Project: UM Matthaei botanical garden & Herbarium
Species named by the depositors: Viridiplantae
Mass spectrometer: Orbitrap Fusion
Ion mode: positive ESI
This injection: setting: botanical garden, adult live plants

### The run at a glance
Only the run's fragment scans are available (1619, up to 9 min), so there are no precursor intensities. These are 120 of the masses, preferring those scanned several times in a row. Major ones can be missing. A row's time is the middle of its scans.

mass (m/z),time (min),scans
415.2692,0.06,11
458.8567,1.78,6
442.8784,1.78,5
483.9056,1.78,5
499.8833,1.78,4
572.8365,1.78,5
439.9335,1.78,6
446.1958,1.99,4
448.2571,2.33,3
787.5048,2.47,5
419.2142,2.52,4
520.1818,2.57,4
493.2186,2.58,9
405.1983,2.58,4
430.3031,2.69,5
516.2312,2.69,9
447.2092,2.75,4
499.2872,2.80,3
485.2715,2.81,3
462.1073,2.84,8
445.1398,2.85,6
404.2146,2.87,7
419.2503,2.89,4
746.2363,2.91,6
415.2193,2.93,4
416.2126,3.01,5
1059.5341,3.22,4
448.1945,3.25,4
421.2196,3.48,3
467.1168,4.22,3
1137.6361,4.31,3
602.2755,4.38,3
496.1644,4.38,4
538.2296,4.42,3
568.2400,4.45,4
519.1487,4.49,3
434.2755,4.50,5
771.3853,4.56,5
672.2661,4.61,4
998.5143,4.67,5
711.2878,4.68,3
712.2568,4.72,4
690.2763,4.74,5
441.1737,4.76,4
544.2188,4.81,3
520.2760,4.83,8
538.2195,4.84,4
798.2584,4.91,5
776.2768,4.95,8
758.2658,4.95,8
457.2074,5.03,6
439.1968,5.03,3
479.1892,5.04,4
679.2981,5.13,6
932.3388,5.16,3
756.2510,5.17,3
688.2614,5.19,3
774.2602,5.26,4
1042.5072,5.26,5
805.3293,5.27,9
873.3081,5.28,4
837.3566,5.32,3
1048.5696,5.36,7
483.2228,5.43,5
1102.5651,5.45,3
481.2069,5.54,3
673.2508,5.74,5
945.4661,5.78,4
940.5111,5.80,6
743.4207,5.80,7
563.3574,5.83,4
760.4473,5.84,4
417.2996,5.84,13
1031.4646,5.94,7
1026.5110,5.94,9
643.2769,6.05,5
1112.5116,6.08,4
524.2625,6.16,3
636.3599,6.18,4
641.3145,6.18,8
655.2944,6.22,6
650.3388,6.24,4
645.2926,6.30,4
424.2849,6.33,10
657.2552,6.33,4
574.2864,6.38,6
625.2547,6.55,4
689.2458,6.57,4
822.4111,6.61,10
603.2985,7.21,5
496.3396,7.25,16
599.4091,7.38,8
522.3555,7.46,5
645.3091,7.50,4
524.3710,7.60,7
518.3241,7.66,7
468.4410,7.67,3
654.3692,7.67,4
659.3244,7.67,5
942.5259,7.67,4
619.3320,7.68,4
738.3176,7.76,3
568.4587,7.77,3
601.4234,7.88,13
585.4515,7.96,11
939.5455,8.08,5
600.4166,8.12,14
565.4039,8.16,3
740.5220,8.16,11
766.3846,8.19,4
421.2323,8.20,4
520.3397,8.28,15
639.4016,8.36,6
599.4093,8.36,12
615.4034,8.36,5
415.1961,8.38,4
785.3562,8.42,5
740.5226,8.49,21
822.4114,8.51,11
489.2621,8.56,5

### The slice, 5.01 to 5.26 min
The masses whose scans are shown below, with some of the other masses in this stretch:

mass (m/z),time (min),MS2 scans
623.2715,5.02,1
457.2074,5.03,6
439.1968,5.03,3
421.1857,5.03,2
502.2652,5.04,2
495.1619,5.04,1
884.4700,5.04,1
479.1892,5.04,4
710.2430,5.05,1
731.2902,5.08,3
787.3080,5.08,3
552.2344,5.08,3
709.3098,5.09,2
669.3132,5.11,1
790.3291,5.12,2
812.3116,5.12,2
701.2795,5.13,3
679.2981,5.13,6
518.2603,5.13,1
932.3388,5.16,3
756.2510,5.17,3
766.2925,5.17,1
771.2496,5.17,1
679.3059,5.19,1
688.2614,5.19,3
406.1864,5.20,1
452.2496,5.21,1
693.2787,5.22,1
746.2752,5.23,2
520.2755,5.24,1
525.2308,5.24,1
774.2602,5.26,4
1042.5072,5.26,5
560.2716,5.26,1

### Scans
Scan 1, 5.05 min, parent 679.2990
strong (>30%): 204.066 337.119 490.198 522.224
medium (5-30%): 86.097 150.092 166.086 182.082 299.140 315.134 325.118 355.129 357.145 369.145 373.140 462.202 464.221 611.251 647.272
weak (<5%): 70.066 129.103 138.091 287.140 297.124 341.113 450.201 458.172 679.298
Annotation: Tentatively Hv-NCC-1, COC(=O)C1C(=O)c2c([nH]c(Cc3[nH]c(C=O)c(C)c3CCO)c2C)C1c1[nH]c(CC2NC(=O)C(C(O)CO)=C2C)c(C)c1CCC(=O)O (C35H42N4O10, [M+H]+). Estimated probability 0.63. Likely class: Tetrapyrroles and derivatives.
Annotated peaks: 679.298: C35H43N4O10+ precursor; 647.272: C34H39N4O9+ (loss of CH4O); 611.251: C34H35N4O7+; 522.224: C28H32N3O7+; 490.198: C27H28N3O6+; 462.202: C26H28N3O5+; 458.172: C26H24N3O5+; 373.140: C19H21N2O6+; 369.145: C20H21N2O5+; 357.145: C19H21N2O5+; 355.129: C19H19N2O5+; 341.113: C18H17N2O5+; 337.119: C19H17N2O4+; 325.118: C18H17N2O4+; 315.134: C17H19N2O4+; 299.140: C17H19N2O3+; 297.124: C17H17N2O3+; 204.066: C11H10NO3+; 182.082: C9H12NO3+; 166.086: C9H12NO2+; 150.092: C9H12NO+; 138.091: C8H12NO+; 86.097: C5H12N+
Structure candidates for C35H42N4O10 [M+H]+, most likely first: Hv-NCC-1, COC(=O)C1C(=O)c2c([nH]c(Cc3[nH]c(C=O)c(C)c3CCO)c2C)C1c1[nH]c(CC2NC(=O)C(C(O)CO)=C2C)c(C)c1CCC(=O)O: 0.63; none of these: 0.37

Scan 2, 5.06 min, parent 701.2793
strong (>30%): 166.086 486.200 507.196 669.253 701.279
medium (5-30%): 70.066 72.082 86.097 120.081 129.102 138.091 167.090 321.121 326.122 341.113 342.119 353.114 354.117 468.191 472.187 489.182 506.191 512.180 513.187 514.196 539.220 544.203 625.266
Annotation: Elutes with scan 1, and together they fit one molecule, C35H42N4O10, as [M+H]+ there and [M+Na]+ here. Tentatively Hv-NCC-1, COC(=O)C1C(=O)c2c([nH]c(Cc3[nH]c(C=O)c(C)c3CCO)c2C)C1c1[nH]c(CC2NC(=O)C(C(O)CO)=C2C)c(C)c1CCC(=O)O or a related isomer (C35H42N4O10, [M+Na]+). Estimated probability 0.51.
Annotated peaks: 701.279: C35H42N4NaO10+ precursor; 669.253: C34H38N4NaO9+ (loss of CH4O); 539.220: C32H31N2O6+; 486.200: C26H29N3NaO5+; 342.119: C15H20NO8+; 341.113: C18H17N2O5+; 326.122: C13H21NNaO7+; 166.086: C9H12NO2+; 138.091: C8H12NO+; 129.102: C6H13N2O+; 120.081: C8H10N+; 86.097: C5H12N+; 72.082: C4H10N+; 70.066: C4H8N+
Structure candidates for C35H42N4O10 [M+Na]+, most likely first: Hv-NCC-1, COC(=O)C1C(=O)c2c([nH]c(Cc3[nH]c(C=O)c(C)c3CCO)c2C)C1c1[nH]c(CC2NC(=O)C(C(O)CO)=C2C)c(C)c1CCC(=O)O: 0.34; none of these: 0.66

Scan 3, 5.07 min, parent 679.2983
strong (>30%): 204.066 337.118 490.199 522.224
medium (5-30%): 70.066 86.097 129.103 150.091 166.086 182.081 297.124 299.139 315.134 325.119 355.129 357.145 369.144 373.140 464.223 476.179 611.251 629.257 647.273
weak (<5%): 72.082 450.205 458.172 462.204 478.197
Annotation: Tentatively Hv-NCC-1, COC(=O)C1C(=O)c2c([nH]c(Cc3[nH]c(C=O)c(C)c3CCO)c2C)C1c1[nH]c(CC2NC(=O)C(C(O)CO)=C2C)c(C)c1CCC(=O)O (C35H42N4O10, [M+H]+). Estimated probability 0.63.
Annotated peaks: 647.273: C34H39N4O9+ (loss of CH4O); 611.251: C34H35N4O7+; 522.224: C28H32N3O7+; 490.199: C27H28N3O6+; 478.197: C26H28N3O6+; 462.204: C26H28N3O5+; 458.172: C26H24N3O5+; 373.140: C19H21N2O6+; 369.144: C20H21N2O5+; 357.145: C19H21N2O5+; 355.129: C19H19N2O5+; 337.118: C19H17N2O4+; 325.119: C18H17N2O4+; 315.134: C17H19N2O4+; 299.139: C17H19N2O3+; 297.124: C17H17N2O3+; 204.066: C11H10NO3+; 182.081: C9H12NO3+; 166.086: C9H12NO2+; 150.091: C9H12NO+; 129.103: C6H13N2O+; 86.097: C5H12N+; 72.082: C4H10N+; 70.066: C4H8N+
Structure candidates for C35H42N4O10 [M+H]+, most likely first: Hv-NCC-1, COC(=O)C1C(=O)c2c([nH]c(Cc3[nH]c(C=O)c(C)c3CCO)c2C)C1c1[nH]c(CC2NC(=O)C(C(O)CO)=C2C)c(C)c1CCC(=O)O: 0.63; none of these: 0.37

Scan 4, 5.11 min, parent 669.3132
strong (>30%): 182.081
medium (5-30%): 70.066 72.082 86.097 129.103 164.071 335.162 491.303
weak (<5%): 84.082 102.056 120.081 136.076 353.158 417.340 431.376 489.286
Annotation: By mass alone: 129.103 C6H13N2O+, 86.097 C5H12N+.

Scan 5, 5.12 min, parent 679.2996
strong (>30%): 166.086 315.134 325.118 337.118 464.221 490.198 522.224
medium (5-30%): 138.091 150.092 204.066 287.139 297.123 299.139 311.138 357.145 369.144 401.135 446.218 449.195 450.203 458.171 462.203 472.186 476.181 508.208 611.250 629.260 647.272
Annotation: Tentatively Hv-NCC-1, COC(=O)C1C(=O)c2c([nH]c(Cc3[nH]c(C=O)c(C)c3CCO)c2C)C1c1[nH]c(CC2NC(=O)C(C(O)CO)=C2C)c(C)c1CCC(=O)O (C35H42N4O10, [M+H]+). Estimated probability 0.55.
Annotated peaks: 647.272: C34H39N4O9+ (loss of CH4O); 629.260: C34H37N4O8+; 611.250: C34H35N4O7+; 522.224: C28H32N3O7+; 508.208: C27H30N3O7+; 490.198: C27H28N3O6+; 476.181: C26H26N3O6+; 472.186: C27H26N3O5+; 462.203: C26H28N3O5+; 458.171: C26H24N3O5+; 450.203: C25H28N3O5+; 446.218: C24H32NO7+; 401.135: C20H21N2O7+; 369.144: C20H21N2O5+; 357.145: C19H21N2O5+; 337.118: C19H17N2O4+; 325.118: C18H17N2O4+; 315.134: C17H19N2O4+; 311.138: C18H19N2O3+; 299.139: C17H19N2O3+; 297.123: C17H17N2O3+; 287.139: C16H19N2O3+; 204.066: C11H10NO3+; 166.086: C9H12NO2+; 150.092: C9H12NO+; 138.091: C8H12NO+
Structure candidates for C35H42N4O10 [M+H]+, most likely first: Hv-NCC-1, COC(=O)C1C(=O)c2c([nH]c(Cc3[nH]c(C=O)c(C)c3CCO)c2C)C1c1[nH]c(CC2NC(=O)C(C(O)CO)=C2C)c(C)c1CCC(=O)O: 0.55; none of these: 0.45

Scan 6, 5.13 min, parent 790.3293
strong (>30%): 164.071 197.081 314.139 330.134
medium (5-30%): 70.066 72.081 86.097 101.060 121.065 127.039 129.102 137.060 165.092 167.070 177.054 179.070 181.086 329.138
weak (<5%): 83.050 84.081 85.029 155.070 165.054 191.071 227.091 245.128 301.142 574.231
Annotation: Ion C39H52NO16+, likely [M+H]+ of C39H51NO16; structure open. Estimated probability 0.81.
Annotated peaks: 330.134: C18H20NO5+; 329.138: C19H21O5+; 314.139: C18H20NO4+; 227.091: C11H15O5+; 197.081: C10H13O4+; 191.071: C11H11O3+; 181.086: C10H13O3+; 179.070: C10H11O3+; 177.054: C10H9O3+; 167.070: C9H11O3+; 165.092: C10H13O2+; 164.071: C9H10NO2+; 155.070: C8H11O3+; 137.060: C8H9O2+; 127.039: C6H7O3+; 121.065: C8H9O+; 101.060: C5H9O2+; 86.097: C5H12N+; 84.081: C5H10N+; 83.050: C5H7O+; 72.081: C4H10N+; 70.066: C4H8N+

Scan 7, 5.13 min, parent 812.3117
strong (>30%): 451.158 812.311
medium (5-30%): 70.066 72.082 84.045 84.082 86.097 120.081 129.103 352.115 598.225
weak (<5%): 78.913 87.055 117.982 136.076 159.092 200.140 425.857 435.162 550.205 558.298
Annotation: Appears at about the same time as scan 6, and the two masses fit one molecule, C39H51NO16, as [M+H]+ there and [M+Na]+ here. That would make the ion C39H51NNaO16+.
Annotated peaks: 812.311: C39H51NNaO16+ precursor; 550.205: C28H33NNaO9+; 451.158: C20H28NaO10+; 435.162: C20H28NaO9+; 352.115: C18H19NNaO5+; 136.076: C8H10NO+; 120.081: C8H10N+; 86.097: C5H12N+; 84.082: C5H10N+; 84.045: C4H6NO+; 72.082: C4H10N+; 70.066: C4H8N+

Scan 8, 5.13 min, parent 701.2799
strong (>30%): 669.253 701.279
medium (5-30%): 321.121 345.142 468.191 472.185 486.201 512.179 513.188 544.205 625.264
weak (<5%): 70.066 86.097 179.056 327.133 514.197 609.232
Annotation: Elutes with scan 1, and together they fit one molecule, C35H42N4O10, as [M+H]+ there and [M+Na]+ here. That would make the ion C35H42N4NaO10+.
Annotated peaks: 701.279: C35H42N4NaO10+ precursor; 669.253: C34H38N4NaO9+ (loss of CH4O); 544.205: C28H31N3NaO7+; 512.179: C27H27N3NaO6+; 486.201: C26H29N3NaO5+; 472.185: C25H27N3NaO5+
Structure candidates for C35H42N4O10 [M+Na]+, most likely first: Hv-NCC-1, COC(=O)C1C(=O)c2c([nH]c(Cc3[nH]c(C=O)c(C)c3CCO)c2C)C1c1[nH]c(CC2NC(=O)C(C(O)CO)=C2C)c(C)c1CCC(=O)O: 0.40; none of these: 0.60

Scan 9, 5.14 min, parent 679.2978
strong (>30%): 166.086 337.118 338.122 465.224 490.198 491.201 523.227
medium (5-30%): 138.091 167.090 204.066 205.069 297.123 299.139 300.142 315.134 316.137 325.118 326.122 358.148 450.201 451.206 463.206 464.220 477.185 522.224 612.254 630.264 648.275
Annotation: The ion is C35H43N4O10+. Estimated probability 0.96.
Annotated peaks: 612.254: C31H38N3O10+ (loss of C4H5N); 523.227: C25H35N2O10+; 522.224: C28H32N3O7+; 490.198: C27H28N3O6+; 465.224: C23H33N2O8+; 463.206: C18H31N4O10+; 337.118: C19H17N2O4+; 325.118: C18H17N2O4+; 315.134: C17H19N2O4+; 299.139: C17H19N2O3+; 297.123: C17H17N2O3+; 204.066: C11H10NO3+; 166.086: C9H12NO2+; 138.091: C8H12NO+

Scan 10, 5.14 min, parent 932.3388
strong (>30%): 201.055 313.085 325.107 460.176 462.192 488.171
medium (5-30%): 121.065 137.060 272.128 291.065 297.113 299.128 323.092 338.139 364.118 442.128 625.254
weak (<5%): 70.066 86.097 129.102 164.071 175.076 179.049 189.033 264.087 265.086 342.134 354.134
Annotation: Ion C46H54N5O14S+, likely [M+H]+ of C46H53N5O14S; structure open. Estimated probability 0.75.
Annotated peaks: 175.076: C11H11O2+; 164.071: C9H10NO2+; 137.060: C8H9O2+; 121.065: C8H9O+; 86.097: C5H12N+
Structure candidates for C46H53N5O14S [M+H]+, most likely first: COc1cc(C(SCC(NC(=O)CCC(N)C(=O)O)C(=O)NCC(=O)O)C2C(=O)N(CCc3ccc(O)cc3)C(c3ccc(O)c(OC)c3)C2C(=O)NCCc2ccc(O)cc2)ccc1O (in silico): 0.06; COc1cc(C=C(C(=O)NCCc2ccc(O)cc2)C(C(=O)NCCc2ccc(O)cc2)C(SCC(NC(=O)CCC(N)C(=O)O)C(=O)NCC(=O)O)c2ccc(O)c(OC)c2)ccc1O (in silico): 0.05; none of these: 0.89

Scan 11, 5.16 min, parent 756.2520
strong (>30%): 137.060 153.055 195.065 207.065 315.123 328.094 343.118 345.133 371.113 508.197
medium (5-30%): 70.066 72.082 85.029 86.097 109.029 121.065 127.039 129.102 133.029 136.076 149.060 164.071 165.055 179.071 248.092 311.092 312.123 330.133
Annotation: Ion C37H42NO16+, likely [M+H]+ of C37H41NO16; structure open. Estimated probability 0.77.
Annotated peaks: 508.197: C28H30NO8+; 371.113: C20H19O7+; 345.133: C19H21O6+; 343.118: C19H19O6+; 330.133: C18H20NO5+; 328.094: C18H16O6+•; 315.123: C18H19O5+; 312.123: C18H18NO4+; 311.092: C18H15O5+; 248.092: C13H14NO4+; 207.065: C11H11O4+; 195.065: C10H11O4+; 179.071: C10H11O3+; 165.055: C9H9O3+; 164.071: C9H10NO2+; 153.055: C8H9O3+; 149.060: C9H9O2+; 137.060: C8H9O2+; 136.076: C8H10NO+; 133.029: C8H5O2+; 127.039: C6H7O3+; 121.065: C8H9O+; 109.029: C6H5O2+; 86.097: C5H12N+; 85.029: C4H5O2+; 72.082: C4H10N+; 70.066: C4H8N+

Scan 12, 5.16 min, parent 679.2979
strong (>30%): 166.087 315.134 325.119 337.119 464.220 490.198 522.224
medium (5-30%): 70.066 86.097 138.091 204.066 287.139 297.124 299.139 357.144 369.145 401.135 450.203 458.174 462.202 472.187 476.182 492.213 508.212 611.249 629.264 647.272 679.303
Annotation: Tentatively Hv-NCC-1, COC(=O)C1C(=O)c2c([nH]c(Cc3[nH]c(C=O)c(C)c3CCO)c2C)C1c1[nH]c(CC2NC(=O)C(C(O)CO)=C2C)c(C)c1CCC(=O)O (C35H42N4O10, [M+H]+). Estimated probability 0.66.
Annotated peaks: 679.303: C35H43N4O10+ precursor; 647.272: C34H39N4O9+ (loss of CH4O); 629.264: C34H37N4O8+; 611.249: C34H35N4O7+; 522.224: C28H32N3O7+; 508.212: C32H30NO5+; 492.213: C27H30N3O6+; 490.198: C27H28N3O6+; 476.182: C26H26N3O6+; 472.187: C27H26N3O5+; 462.202: C26H28N3O5+; 450.203: C25H28N3O5+; 401.135: C20H21N2O7+; 369.145: C20H21N2O5+; 357.144: C19H21N2O5+; 337.119: C19H17N2O4+; 325.119: C18H17N2O4+; 315.134: C17H19N2O4+; 299.139: C17H19N2O3+; 297.124: C17H17N2O3+; 287.139: C16H19N2O3+; 204.066: C11H10NO3+; 166.087: C9H12NO2+; 138.091: C8H12NO+; 86.097: C5H12N+; 70.066: C4H8N+
Structure candidates for C35H42N4O10 [M+H]+, most likely first: Hv-NCC-1, COC(=O)C1C(=O)c2c([nH]c(Cc3[nH]c(C=O)c(C)c3CCO)c2C)C1c1[nH]c(CC2NC(=O)C(C(O)CO)=C2C)c(C)c1CCC(=O)O: 0.66; none of these: 0.34

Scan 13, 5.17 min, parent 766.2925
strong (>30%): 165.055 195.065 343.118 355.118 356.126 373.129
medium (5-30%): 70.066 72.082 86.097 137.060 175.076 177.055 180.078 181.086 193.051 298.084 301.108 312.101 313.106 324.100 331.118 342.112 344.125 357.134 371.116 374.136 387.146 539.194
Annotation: Ion C36H48NO17+, likely [M+NH4]+ of C36H44O17; structure open. Estimated probability 0.95.
Annotated peaks: 539.194: C29H31O10+; 387.146: C21H23O7+; 374.136: C20H22O7+•; 373.129: C20H21O7+; 371.116: C23H17NO4+•; 357.134: C20H21O6+; 356.126: C20H20O6+•; 355.118: C20H19O6+; 344.125: C19H20O6+•; 343.118: C19H19O6+; 342.112: C22H16NO3+; 331.118: C18H19O6+; 313.106: C18H17O5+; 312.101: C21H14NO2+; 301.108: C17H17O5+; 298.084: C17H14O5+•; 195.065: C10H11O4+; 193.051: C10H9O4+; 181.086: C10H13O3+; 180.078: C10H12O3+•; 177.055: C10H9O3+; 175.076: C11H11O2+; 165.055: C9H9O3+; 137.060: C8H9O2+

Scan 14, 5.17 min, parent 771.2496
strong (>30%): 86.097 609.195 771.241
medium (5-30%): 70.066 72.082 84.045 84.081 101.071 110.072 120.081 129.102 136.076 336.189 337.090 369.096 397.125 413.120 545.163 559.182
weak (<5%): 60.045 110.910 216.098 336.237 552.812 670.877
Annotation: Appears at about the same time as scan 13, and together they fit one molecule, C36H44O17, as [M+NH4]+ there and [M+Na]+ here. Without that clue: By mass alone: 136.076 C8H10NO+, 120.081 C8H10N+, 101.071 C4H9N2O+, 86.097 C5H12N+, 84.081 C5H10N+, 84.045 C4H6NO+, 72.082 C4H10N+, 70.066 C4H8N+. Commonly read as 86.097 (leucine or isoleucine immonium), 70.066 (proline immonium), though other structures fit.

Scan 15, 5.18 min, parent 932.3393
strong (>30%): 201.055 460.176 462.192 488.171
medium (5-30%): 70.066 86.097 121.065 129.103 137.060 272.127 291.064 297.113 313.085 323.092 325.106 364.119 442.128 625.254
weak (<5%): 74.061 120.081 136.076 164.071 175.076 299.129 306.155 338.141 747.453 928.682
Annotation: Ion C46H54N5O14S+, likely [M+H]+ of C46H53N5O14S; structure open. Estimated probability 0.74.
Annotated peaks: 164.071: C9H10NO2+; 137.060: C8H9O2+; 136.076: C8H10NO+; 129.103: C6H13N2O+; 121.065: C8H9O+; 86.097: C5H12N+; 70.066: C4H8N+
Structure candidates for C46H53N5O14S [M+H]+, most likely first: COc1cc(C(SCC(NC(=O)CCC(N)C(=O)O)C(=O)NCC(=O)O)C2C(=O)N(CCc3ccc(O)cc3)C(c3ccc(O)c(OC)c3)C2C(=O)NCCc2ccc(O)cc2)ccc1O (in silico): 0.06; COc1cc(C=C(C(=O)NCCc2ccc(O)cc2)C(C(=O)NCCc2ccc(O)cc2)C(SCC(NC(=O)CCC(N)C(=O)O)C(=O)NCC(=O)O)c2ccc(O)c(OC)c2)ccc1O (in silico): 0.05; none of these: 0.89

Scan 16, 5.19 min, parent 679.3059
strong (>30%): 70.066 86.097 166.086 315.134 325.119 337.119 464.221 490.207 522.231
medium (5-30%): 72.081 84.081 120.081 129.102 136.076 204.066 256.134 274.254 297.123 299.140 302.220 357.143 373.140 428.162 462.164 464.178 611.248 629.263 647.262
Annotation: By mass alone: 136.076 C8H10NO+, 129.102 C6H13N2O+, 120.081 C8H10N+, 86.097 C5H12N+, 84.081 C5H10N+, 72.081 C4H10N+, 70.066 C4H8N+. Commonly read as 120.081 (phenylalanine immonium), 86.097 (leucine or isoleucine immonium), 84.081 (lysine or pipecolate immonium), though other structures fit.

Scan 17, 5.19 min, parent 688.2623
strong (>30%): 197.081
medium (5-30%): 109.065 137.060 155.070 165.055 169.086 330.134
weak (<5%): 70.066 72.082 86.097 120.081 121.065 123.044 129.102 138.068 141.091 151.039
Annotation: Best ion formula, uncertain: C34H42NO14+. A better scan would help confirm this. Estimated probability 0.71.
Annotated peaks: 330.134: C18H20NO5+; 197.081: C10H13O4+; 169.086: C9H13O3+; 165.055: C9H9O3+; 155.070: C8H11O3+; 141.091: C8H13O2+; 137.060: C8H9O2+; 121.065: C8H9O+; 109.065: C7H9O+; 86.097: C5H12N+

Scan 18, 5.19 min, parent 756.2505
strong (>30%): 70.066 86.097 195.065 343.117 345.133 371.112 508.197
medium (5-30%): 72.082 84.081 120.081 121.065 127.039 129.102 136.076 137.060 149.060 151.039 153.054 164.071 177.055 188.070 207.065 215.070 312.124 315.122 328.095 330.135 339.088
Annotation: Ion C37H42NO16+, likely [M+H]+ of C37H41NO16; structure open. Estimated probability 0.74.
Annotated peaks: 508.197: C28H30NO8+; 371.112: C20H19O7+; 345.133: C19H21O6+; 343.117: C19H19O6+; 339.088: C19H15O6+; 330.135: C18H20NO5+; 328.095: C18H16O6+•; 315.122: C18H19O5+; 312.124: C18H18NO4+; 215.070: C13H11O3+; 207.065: C11H11O4+; 195.065: C10H11O4+; 188.070: C11H10NO2+; 177.055: C10H9O3+; 164.071: C9H10NO2+; 153.054: C8H9O3+; 151.039: C8H7O3+; 149.060: C9H9O2+; 137.060: C8H9O2+; 136.076: C8H10NO+; 127.039: C6H7O3+; 121.065: C8H9O+; 120.081: C8H10N+; 86.097: C5H12N+; 84.081: C5H10N+; 72.082: C4H10N+; 70.066: C4H8N+

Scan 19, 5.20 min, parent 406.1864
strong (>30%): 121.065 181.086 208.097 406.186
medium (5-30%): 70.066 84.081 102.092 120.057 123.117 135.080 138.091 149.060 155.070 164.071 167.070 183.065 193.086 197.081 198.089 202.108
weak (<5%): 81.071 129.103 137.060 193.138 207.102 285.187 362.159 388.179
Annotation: The ion is C21H28NO7+. Estimated probability 0.99.
Annotated peaks: 406.186: C21H28NO7+ precursor; 362.159: C19H24NO6+ (loss of C2H4O); 208.097: C11H14NO3+; 207.102: C12H15O3+; 202.108: C9H16NO4+; 198.089: C10H14O4+•; 197.081: C10H13O4+; 193.086: C11H13O3+; 183.065: C9H11O4+; 181.086: C10H13O3+; 167.070: C9H11O3+; 164.071: C9H10NO2+; 155.070: C8H11O3+; 149.060: C9H9O2+; 138.091: C8H12NO+; 135.080: C9H11O+; 123.117: C9H15+; 121.065: C8H9O+; 120.057: C8H8O+•; 102.092: C5H12NO+; 84.081: C5H10N+; 81.071: C6H9+; 70.066: C4H8N+

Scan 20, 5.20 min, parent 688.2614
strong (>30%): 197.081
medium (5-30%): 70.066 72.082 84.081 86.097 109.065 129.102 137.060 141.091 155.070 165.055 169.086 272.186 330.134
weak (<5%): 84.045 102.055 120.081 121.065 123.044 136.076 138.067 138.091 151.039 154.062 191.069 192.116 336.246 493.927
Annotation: Best ion formula, uncertain: C34H42NO14+. A better scan would help confirm this. Estimated probability 0.72.
Annotated peaks: 330.134: C18H20NO5+; 272.186: C14H26NO4+; 197.081: C10H13O4+; 169.086: C9H13O3+; 165.055: C9H9O3+; 155.070: C8H11O3+; 151.039: C8H7O3+; 141.091: C8H13O2+; 137.060: C8H9O2+; 120.081: C8H10N+; 109.065: C7H9O+; 86.097: C5H12N+; 84.081: C5H10N+; 72.082: C4H10N+; 70.066: C4H8N+

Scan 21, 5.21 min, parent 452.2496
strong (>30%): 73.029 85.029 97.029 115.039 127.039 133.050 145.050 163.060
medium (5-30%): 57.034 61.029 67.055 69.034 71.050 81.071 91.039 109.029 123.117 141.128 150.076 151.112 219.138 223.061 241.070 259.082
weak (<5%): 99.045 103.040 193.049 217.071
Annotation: Ion C20H38NO10+, likely [M+NH4]+ of C20H34O10; structure open. Estimated probability 0.99.
Annotated peaks: 241.070: C11H13O6+; 223.061: C11H11O5+; 219.138: C14H19O2+; 217.071: C9H13O6+; 193.049: C10H9O4+; 163.060: C6H11O5+; 151.112: C10H15O+; 150.076: C5H12NO4+; 145.050: C6H9O4+; 141.128: C9H17O+; 133.050: C5H9O4+; 127.039: C6H7O3+; 123.117: C9H15+; 115.039: C5H7O3+; 109.029: C6H5O2+; 103.040: C4H7O3+; 99.045: C5H7O2+; 97.029: C5H5O2+; 91.039: C3H7O3+; 85.029: C4H5O2+; 81.071: C6H9+; 73.029: C3H5O2+; 71.050: C4H7O+; 69.034: C4H5O+; 67.055: C5H7+; 61.029: C2H5O2+; 57.034: C3H5O+

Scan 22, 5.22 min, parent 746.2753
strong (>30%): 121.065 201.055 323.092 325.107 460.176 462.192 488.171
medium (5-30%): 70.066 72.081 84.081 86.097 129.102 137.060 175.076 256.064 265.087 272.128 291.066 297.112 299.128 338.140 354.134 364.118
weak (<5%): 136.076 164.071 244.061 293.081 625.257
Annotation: Ion C39H44N3O10S+, likely [M+H]+ of C39H43N3O10S; structure open. Estimated probability 0.97.
Annotated peaks: 256.064: C11H14NO4S+; 175.076: C11H11O2+; 164.071: C9H10NO2+; 137.060: C8H9O2+; 136.076: C8H10NO+; 129.102: C6H13N2O+; 121.065: C8H9O+; 86.097: C5H12N+; 84.081: C5H10N+; 72.081: C4H10N+; 70.066: C4H8N+
Structure candidates for C39H43N3O10S [M+H]+, most likely first: COc1cc(C(SCC(N)C(=O)O)C2C(=O)N(CCc3ccc(O)cc3)C(c3ccc(O)c(OC)c3)C2C(=O)NCCc2ccc(O)cc2)ccc1O (in silico): 0.07; COc1cc(C=C(C(=O)NCCc2ccc(O)cc2)C(C(=O)NCCc2ccc(O)cc2)C(SCC(N)C(=O)O)c2ccc(O)c(OC)c2)ccc1O (in silico): 0.05; none of these: 0.88

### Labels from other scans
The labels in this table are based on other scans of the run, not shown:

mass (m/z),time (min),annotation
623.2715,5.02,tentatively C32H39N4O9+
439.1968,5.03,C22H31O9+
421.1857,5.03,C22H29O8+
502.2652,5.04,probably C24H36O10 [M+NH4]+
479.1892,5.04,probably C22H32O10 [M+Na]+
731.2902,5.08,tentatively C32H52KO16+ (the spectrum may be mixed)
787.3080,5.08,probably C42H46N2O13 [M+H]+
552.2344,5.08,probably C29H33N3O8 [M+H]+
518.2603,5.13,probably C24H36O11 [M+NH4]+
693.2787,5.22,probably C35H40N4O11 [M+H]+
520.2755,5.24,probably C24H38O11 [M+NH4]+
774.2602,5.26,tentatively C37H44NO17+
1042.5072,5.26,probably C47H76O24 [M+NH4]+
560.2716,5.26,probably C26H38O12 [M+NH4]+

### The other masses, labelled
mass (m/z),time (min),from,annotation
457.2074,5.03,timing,probably [M+H]+ of the molecule that gives 479.1892 (C22H32O10)
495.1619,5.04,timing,probably [M+K]+ of the molecule that gives 479.1892 (C22H32O10)
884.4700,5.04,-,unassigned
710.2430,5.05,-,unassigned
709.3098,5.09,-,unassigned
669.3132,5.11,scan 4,unassigned
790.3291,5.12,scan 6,probably C39H51NO16 [M+H]+
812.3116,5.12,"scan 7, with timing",probably [M+Na]+ of the molecule that gives 790.3291 (C39H51NO16)
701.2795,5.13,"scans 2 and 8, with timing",probably [M+Na]+ of the molecule that gives 679.2981 (tentatively Hv-NCC-1)
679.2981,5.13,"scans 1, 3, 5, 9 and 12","tentatively Hv-NCC-1, C35H42N4O10 [M+H]+"
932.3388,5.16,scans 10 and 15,probably C46H53N5O14S [M+H]+
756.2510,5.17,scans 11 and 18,probably C37H41NO16 [M+H]+
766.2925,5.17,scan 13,probably C36H44O17 [M+NH4]+
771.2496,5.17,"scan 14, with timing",probably [M+Na]+ of the molecule that gives 766.2925 (C36H44O17)
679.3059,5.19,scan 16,unassigned
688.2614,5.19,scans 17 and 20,tentatively C34H42NO14+
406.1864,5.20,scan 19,C21H28NO7+
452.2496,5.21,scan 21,probably C20H34O10 [M+NH4]+
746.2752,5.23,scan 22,probably C39H43N3O10S [M+H]+
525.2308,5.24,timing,probably [M+Na]+ of the molecule that gives 520.2755 (C24H38O11)

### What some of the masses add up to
- At 5.04 min, 3 masses probably come from one molecule, C22H32O10: 479.1892 [M+Na]+, 457.2074 [M+H]+ and 495.1619 [M+K]+.
- At 5.12 min, 2 masses probably come from one molecule, C39H51NO16: 790.3291 [M+H]+ and 812.3116 [M+Na]+.
- At 5.13 min, 2 masses probably come from one molecule, tentatively Hv-NCC-1 (C35H42N4O10): 679.2981 [M+H]+ and 701.2795 [M+Na]+.
- At 5.17 min, 2 masses probably come from one molecule, C36H44O17: 766.2925 [M+NH4]+ and 771.2496 [M+Na]+.
- At 5.24 min, 2 masses probably come from one molecule, C24H38O11: 520.2755 [M+NH4]+ and 525.2308 [M+Na]+.